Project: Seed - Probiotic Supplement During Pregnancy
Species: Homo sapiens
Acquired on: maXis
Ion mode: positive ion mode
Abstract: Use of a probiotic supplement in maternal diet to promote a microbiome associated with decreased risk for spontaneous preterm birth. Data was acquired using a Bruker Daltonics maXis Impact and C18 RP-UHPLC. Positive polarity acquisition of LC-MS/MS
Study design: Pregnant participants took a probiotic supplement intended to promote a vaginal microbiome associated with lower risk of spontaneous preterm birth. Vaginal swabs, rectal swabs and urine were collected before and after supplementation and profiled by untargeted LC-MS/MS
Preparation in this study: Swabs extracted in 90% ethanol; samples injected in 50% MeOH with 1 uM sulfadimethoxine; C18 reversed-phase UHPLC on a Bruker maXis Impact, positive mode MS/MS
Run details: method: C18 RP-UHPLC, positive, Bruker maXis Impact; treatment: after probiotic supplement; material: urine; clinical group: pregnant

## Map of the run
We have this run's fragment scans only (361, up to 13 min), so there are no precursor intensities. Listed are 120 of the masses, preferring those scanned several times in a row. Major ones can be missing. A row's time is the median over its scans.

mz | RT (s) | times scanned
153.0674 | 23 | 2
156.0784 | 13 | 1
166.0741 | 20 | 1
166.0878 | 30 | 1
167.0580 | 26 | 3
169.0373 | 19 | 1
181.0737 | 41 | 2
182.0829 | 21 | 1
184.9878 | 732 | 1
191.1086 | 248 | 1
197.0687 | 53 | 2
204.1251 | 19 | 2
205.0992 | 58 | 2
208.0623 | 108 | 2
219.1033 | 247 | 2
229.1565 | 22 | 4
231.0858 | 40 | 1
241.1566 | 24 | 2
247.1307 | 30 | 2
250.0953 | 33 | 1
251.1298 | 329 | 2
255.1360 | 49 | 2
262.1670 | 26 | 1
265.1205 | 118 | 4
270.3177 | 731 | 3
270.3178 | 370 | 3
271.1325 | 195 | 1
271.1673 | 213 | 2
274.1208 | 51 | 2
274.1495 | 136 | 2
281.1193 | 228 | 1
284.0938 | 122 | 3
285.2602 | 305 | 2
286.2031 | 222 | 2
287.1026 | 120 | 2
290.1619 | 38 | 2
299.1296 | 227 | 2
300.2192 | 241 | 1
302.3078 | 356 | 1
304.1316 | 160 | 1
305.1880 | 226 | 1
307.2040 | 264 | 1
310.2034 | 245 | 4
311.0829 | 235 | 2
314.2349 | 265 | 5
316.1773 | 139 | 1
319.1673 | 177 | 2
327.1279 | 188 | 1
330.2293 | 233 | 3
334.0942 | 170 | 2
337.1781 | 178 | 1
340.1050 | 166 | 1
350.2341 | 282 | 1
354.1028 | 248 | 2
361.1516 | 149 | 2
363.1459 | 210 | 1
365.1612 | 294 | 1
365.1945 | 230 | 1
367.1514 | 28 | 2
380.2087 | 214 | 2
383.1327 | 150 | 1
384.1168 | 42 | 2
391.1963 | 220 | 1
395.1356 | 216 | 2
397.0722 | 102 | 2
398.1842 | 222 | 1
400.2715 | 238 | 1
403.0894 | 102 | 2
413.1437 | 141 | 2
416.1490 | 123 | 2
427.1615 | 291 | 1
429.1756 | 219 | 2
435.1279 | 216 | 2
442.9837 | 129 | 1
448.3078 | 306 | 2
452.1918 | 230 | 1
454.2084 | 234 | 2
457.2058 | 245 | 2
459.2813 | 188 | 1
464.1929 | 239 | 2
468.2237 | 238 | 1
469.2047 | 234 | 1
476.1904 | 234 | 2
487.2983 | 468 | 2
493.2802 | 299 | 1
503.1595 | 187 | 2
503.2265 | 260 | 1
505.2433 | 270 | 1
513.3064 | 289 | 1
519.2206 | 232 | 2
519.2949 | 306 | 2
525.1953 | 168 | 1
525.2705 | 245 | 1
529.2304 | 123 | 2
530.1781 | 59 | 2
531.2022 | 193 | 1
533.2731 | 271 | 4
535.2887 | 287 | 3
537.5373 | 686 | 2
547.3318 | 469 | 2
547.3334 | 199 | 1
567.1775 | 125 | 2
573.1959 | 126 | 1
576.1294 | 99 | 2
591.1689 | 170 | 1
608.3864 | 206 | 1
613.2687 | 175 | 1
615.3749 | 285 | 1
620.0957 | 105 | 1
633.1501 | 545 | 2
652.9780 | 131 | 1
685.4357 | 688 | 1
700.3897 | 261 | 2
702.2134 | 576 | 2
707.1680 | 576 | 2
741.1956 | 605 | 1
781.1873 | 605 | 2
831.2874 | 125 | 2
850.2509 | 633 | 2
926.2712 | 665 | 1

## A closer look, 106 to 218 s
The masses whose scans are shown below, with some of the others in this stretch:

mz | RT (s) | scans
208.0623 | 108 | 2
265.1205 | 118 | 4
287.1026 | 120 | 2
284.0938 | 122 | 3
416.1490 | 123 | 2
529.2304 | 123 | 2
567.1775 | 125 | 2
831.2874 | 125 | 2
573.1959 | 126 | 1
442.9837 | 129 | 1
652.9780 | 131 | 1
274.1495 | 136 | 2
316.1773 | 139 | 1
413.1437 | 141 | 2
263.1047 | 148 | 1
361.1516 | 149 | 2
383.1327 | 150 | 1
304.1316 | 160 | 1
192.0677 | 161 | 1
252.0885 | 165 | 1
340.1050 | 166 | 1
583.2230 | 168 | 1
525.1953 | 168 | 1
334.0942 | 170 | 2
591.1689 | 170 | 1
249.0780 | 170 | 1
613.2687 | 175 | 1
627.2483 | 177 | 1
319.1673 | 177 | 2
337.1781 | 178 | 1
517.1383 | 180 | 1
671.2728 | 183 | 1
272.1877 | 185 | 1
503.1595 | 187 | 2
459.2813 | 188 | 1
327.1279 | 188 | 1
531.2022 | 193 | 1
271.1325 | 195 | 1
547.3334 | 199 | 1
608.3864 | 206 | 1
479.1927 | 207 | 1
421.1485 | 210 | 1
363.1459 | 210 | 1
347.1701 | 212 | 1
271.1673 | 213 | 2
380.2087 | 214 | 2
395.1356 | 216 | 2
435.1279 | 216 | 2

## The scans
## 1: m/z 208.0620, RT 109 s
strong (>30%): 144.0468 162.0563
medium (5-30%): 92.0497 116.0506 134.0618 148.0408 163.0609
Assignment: Ion C10H10NO4+, likely [M+H]+ of C10H9NO4; structure open. (p = 1.00). Likely class: Indoles and derivatives.
Fragment ions:
  92.0497 C6H6N+
  116.0506 C8H6N+
  134.0618 C8H8NO+
  144.0468 C9H6NO+
  148.0408 C8H6NO2+
  162.0563 C9H8NO2+
Candidates for C10H9NO4 [M+H]+, with the chance of each:
  0.14 2-(7-hydroxy-2-oxo-1,3-dihydroindol-3-yl)acetic acid, O=C(O)CC1C(=O)Nc2c(O)cccc21
  0.05 2-(6-hydroxy-2-oxo-1,3-dihydroindol-3-yl)acetic acid, O=C(O)CC1C(=O)Nc2cc(O)ccc21
  0.03 2-(5-hydroxy-2-oxo-1,3-dihydroindol-3-yl)acetic acid, O=C(O)CC1C(=O)Nc2ccc(O)cc21 (in silico)
  0.78 not listed

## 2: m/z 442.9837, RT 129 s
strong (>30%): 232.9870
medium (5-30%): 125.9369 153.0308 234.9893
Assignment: Reads as inorganic or metal-containing ion. (p = 0.80)

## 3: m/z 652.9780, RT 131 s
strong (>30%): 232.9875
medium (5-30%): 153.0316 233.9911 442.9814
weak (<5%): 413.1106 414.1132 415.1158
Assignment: Reads as inorganic or metal-containing ion. (p = 0.80)

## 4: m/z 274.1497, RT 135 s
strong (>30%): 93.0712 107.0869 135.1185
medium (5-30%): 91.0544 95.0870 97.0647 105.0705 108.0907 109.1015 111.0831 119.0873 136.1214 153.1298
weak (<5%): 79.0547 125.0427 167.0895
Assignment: Composition C13H24NO3S+; not identified further. (p = 0.99).
Fragment ions:
  79.0547 C6H7+
  91.0544 C7H7+
  93.0712 C7H9+
  95.0870 C7H11+
  97.0647 C6H9O+
  105.0705 C8H9+
  107.0869 C8H11+
  109.1015 C8H13+
  111.0831 C7H11O+
  119.0873 C9H11+
  125.0427 C7H9S+
  135.1185 C10H15+
  153.1298 C10H17O+
  167.0895 C10H15S+

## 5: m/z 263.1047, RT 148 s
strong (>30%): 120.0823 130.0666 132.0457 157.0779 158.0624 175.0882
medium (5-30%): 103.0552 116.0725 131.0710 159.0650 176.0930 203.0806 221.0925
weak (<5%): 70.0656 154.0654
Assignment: Ion C13H15N2O4+, likely [M+H]+ of C13H14N2O4; structure open. A better scan would help confirm this. (p = 0.91).
Fragment ions:
  70.0656 C4H8N+
  103.0552 C8H7+
  116.0725 C5H10NO2+
  120.0823 C8H10N+
  130.0666 C9H8N+
  132.0457 C8H6NO+
  154.0654 C11H8N+
  157.0779 C10H9N2+
  158.0624 C10H8NO+
  175.0882 C10H11N2O+
  221.0925 C11H13N2O3+

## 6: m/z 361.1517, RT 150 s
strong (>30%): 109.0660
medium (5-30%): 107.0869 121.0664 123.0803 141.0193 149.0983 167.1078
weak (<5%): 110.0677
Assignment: Ion C16H25O9+, likely [M+H]+ of C16H24O9; structure open. (p = 0.95).
Fragment ions:
  107.0869 C8H11+
  109.0660 C7H9O+
  121.0664 C8H9O+
  123.0803 C8H11O+
  141.0193 C6H5O4+
  149.0983 C10H13O+
  167.1078 C10H15O2+

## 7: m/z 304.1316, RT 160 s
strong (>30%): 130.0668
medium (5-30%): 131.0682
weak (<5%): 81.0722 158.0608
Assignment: Ion C15H18N3O4+, likely [M+H]+ of C15H17N3O4; structure open. (p = 0.98). Likely class: Carboxylic acids and derivatives.
Fragment ions:
  81.0722 C6H9+
  130.0668 C9H8N+
  158.0608 C10H8NO+
Candidates for C15H17N3O4 [M+H]+, with the chance of each:
  0.21 indol-3-ylacetylglutamine, NC(=O)CCC(NC(=O)Cc1c[nH]c2ccccc12)C(=O)O
  0.03 NC(=O)C(CCC(=O)O)NC(=O)Cc1c[nH]c2ccccc12 (in silico)
  0.76 not listed

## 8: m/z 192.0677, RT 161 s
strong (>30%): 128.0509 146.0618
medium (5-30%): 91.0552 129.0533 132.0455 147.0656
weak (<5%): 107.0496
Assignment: Likely (2-oxo-2,3-dihydro-1H-indol-3-yl)acetic acid, O=C(O)CC1C(O)=Nc2ccccc21 (C10H9NO3, [M+H]+). A better scan would help confirm this. (p = 0.78).
Fragment ions:
  91.0552 C7H7+ benzyl/tropylium
  107.0496 C7H7O+
  128.0509 C9H6N+
  132.0455 C8H6NO+ (*C1C(O)=Nc2ccccc21)
  146.0618 C9H8NO+
Candidates for C10H9NO3 [M+H]+, with the chance of each:
  0.78 (2-oxo-2,3-dihydro-1H-indol-3-yl)acetic acid, O=C(O)CC1C(O)=Nc2ccccc21
  0.22 not listed

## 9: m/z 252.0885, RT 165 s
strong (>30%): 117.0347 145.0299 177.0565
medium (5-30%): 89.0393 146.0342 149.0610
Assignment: Composition C12H14NO5+; not identified further. (p = 0.99).
Fragment ions:
  89.0393 C7H5+
  117.0347 C8H5O+
  145.0299 C9H5O2+
  149.0610 C9H9O2+
  177.0565 C10H9O3+

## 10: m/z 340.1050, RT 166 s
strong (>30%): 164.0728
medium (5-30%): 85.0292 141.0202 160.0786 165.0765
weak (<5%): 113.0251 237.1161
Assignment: Ion C15H18NO8+, likely [M+H]+ of C15H17NO8; structure open. (p = 0.97).
Fragment ions:
  85.0292 C4H5O2+
  113.0251 C5H5O3+
  141.0202 C6H5O4+
  160.0786 C10H10NO+
  164.0728 C9H10NO2+
  237.1161 C13H17O4+

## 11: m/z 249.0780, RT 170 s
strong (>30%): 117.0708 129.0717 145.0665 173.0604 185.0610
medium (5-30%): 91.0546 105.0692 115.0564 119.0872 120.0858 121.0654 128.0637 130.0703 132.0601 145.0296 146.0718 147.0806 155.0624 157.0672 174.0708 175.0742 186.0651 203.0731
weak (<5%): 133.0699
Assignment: Ion C13H13O5+, likely [M+H]+ of C13H12O5; structure open. (p = 0.97).
Fragment ions:
  91.0546 C7H7+
  115.0564 C9H7+
  117.0708 C9H9+
  119.0872 C9H11+
  121.0654 C8H9O+
  129.0717 C10H9+
  145.0296 C9H5O2+
  145.0665 C10H9O+
  147.0806 C10H11O+
  157.0672 C11H9O+
  173.0604 C11H9O2+
  185.0610 C12H9O2+
  203.0731 C12H11O3+

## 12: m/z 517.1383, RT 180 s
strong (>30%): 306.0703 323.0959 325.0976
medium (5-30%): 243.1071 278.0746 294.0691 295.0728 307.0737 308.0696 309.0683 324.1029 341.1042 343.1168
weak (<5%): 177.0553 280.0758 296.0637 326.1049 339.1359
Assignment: Best ion formula, uncertain: C25H26ClN2O8+. (p = 0.66).
Fragment ions:
  177.0553 C10H9O3+
  278.0746 C18H13ClN+
  294.0691 C18H13ClNO+
  306.0703 C19H13ClNO+
  308.0696 C15H15ClNO4+

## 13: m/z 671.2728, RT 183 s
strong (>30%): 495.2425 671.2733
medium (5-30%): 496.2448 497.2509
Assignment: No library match. Formula candidates: C33H44NaO13+, score 0.13. Losses from the precursor: C6H8O6 to 495.2425.

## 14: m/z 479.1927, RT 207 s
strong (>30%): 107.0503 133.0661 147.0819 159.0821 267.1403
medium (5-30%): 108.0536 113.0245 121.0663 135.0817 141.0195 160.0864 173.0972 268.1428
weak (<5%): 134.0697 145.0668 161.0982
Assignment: Ion C24H31O10+, likely [M+H]+ of C24H30O10; structure open. (p = 0.96).
Fragment ions:
  107.0503 C7H7O+
  113.0245 C5H5O3+
  121.0663 C8H9O+
  133.0661 C9H9O+
  135.0817 C9H11O+
  141.0195 C6H5O4+
  145.0668 C10H9O+
  147.0819 C10H11O+
  159.0821 C11H11O+
  161.0982 C11H13O+
  173.0972 C12H13O+
  267.1403 C18H19O2+
Candidates for C24H30O10 [M+H]+, with the chance of each:
  0.11 Enterodiol glucuronide, O=C(O)C1OC(Oc2cccc(CC(CO)C(CO)Cc3cccc(O)c3)c2)C(O)C(O)C1O
  0.89 not listed

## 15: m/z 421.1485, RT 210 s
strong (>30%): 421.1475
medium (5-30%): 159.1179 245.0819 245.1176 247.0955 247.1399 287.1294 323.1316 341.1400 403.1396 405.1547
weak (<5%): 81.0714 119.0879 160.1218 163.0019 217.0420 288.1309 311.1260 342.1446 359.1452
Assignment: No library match. No confident formula. Losses from the precursor: H2O to 403.1396, C6H8O6 to 245.1176. Fragments with one fitting formula: 81.0714 C6H9+.

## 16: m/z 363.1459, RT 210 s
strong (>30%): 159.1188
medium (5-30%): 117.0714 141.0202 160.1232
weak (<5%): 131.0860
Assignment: Composition C19H23O7+; not identified further. (p = 0.98).
Fragment ions:
  117.0714 C9H9+
  131.0860 C10H11+
  141.0202 C6H5O4+
  159.1188 C12H15+

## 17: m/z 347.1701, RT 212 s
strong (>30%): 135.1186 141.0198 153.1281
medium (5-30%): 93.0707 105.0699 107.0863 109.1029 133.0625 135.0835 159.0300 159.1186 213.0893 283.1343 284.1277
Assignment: Best ion formula, uncertain: C16H27O8+. A better scan would help confirm this. (p = 0.85).
Fragment ions:
  93.0707 C7H9+
  105.0699 C8H9+
  107.0863 C8H11+
  109.1029 C8H13+
  135.1186 C10H15+
  141.0198 C6H5O4+
  153.1281 C10H17O+
  159.0300 C6H7O5+
  159.1186 C12H15+

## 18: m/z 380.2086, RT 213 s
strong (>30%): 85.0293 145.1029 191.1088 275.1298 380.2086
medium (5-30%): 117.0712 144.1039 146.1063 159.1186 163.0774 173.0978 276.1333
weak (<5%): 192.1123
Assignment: Ion C20H30NO6+, likely [M+H]+ of C20H29NO6; structure open. (p = 0.94). Likely class: Fatty Acyls.
Fragment ions:
  85.0293 C4H5O2+
  117.0712 C9H9+
  144.1039 C7H14NO2+
  145.1029 C11H13+
  159.1186 C12H15+
  163.0774 C10H11O2+
  173.0978 C12H13O+
  191.1088 C12H15O2+
  275.1298 C16H19O4+
  380.2086 precursor
Candidates for C20H29NO6 [M+H]+, with the chance of each:
  0.12 CC(Cc1ccc(C(C)C(=O)O)cc1)C(=O)OC(CC(=O)[O-])C[N+](C)(C)C (in silico)
  0.06 CC(Cc1ccc(C(C)C(=O)OC(CC(=O)[O-])C[N+](C)(C)C)cc1)C(=O)O (in silico)
  0.82 not listed

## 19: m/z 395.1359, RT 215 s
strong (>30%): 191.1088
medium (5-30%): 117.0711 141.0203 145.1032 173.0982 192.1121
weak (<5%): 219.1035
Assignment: Composition C19H23O9+; not identified further. (p = 0.92).
Fragment ions:
  117.0711 C9H9+
  141.0203 C6H5O4+
  145.1032 C11H13+
  173.0982 C12H13O+
  191.1088 C12H15O2+
  219.1035 C13H15O3+
Candidates for C19H24O10 [M+H-H2O]+, with the chance of each:
  0.30 CC(Cc1ccc(C(C)C(=O)OC2OC(C(=O)O)C(O)C(O)C2O)cc1)C(=O)O
  0.70 not listed

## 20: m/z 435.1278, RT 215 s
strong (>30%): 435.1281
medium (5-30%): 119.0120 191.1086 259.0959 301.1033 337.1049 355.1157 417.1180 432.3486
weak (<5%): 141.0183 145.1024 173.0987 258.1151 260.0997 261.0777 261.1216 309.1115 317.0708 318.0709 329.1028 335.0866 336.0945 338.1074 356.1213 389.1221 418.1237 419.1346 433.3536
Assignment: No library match. No confident formula. Losses from the precursor: H2O to 417.1180, CH2O2 to 389.1221, C6H8O6 to 259.0959.

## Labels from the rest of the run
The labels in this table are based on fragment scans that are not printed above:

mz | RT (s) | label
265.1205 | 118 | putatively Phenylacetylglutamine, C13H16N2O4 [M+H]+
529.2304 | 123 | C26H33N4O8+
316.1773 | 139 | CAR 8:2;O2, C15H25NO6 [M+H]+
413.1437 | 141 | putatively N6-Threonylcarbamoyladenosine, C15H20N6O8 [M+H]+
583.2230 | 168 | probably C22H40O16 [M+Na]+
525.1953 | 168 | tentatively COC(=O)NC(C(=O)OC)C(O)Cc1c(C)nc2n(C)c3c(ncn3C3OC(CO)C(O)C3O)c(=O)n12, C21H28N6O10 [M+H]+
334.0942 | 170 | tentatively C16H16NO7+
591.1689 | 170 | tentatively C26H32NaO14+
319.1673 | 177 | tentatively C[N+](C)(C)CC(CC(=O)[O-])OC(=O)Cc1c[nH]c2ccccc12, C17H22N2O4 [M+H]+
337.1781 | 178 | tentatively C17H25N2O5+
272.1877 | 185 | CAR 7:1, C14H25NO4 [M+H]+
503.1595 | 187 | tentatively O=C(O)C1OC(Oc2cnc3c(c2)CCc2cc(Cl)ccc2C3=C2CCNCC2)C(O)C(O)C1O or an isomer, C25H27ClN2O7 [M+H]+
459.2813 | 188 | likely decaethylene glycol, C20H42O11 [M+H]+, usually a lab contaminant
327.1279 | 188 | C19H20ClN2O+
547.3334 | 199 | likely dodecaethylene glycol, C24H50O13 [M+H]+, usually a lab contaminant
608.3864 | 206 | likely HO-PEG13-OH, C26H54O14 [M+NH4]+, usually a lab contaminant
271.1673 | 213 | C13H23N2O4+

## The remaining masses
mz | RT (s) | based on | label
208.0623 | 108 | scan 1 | probably C10H9NO4 [M+H]+
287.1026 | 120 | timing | probably [M+Na]+ of the molecule that gives 265.1205 (putatively Phenylacetylglutamine)
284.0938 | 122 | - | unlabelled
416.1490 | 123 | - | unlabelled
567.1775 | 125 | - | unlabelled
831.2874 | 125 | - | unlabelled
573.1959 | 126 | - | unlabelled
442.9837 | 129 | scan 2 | probably an inorganic or metal-containing ion
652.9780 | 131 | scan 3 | probably an inorganic or metal-containing ion
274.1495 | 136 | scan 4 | C13H24NO3S+
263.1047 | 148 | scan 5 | probably C13H14N2O4 [M+H]+
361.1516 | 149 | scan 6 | probably C16H24O9 [M+H]+
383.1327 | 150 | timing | probably [M+Na]+ of the molecule that gives 361.1516 (C16H24O9)
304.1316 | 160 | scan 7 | probably C15H17N3O4 [M+H]+
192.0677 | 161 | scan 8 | likely (2-oxo-2,3-dihydro-1H-indol-3-yl)acetic acid, C10H9NO3 [M+H]+
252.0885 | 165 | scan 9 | C12H14NO5+
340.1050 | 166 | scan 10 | probably C15H17NO8 [M+H]+
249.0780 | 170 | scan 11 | probably C13H12O5 [M+H]+
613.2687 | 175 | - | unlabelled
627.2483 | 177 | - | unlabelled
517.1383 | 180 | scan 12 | tentatively C25H26ClN2O8+
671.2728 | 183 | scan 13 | unlabelled
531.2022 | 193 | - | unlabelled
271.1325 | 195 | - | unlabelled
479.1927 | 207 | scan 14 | probably C24H30O10 [M+H]+
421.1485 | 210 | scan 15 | unlabelled
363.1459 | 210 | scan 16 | C19H23O7+
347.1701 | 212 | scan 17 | tentatively C16H27O8+
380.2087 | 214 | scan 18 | probably C20H29NO6 [M+H]+
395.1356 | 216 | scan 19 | C19H23O9+
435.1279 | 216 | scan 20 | unlabelled

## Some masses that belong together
- At 118 s, 2 masses probably come from one molecule, putatively Phenylacetylglutamine (C13H16N2O4): 265.1205 [M+H]+ and 287.1026 [M+Na]+.
- At 149 s, 2 masses probably come from one molecule, C16H24O9: 361.1516 [M+H]+ and 383.1327 [M+Na]+.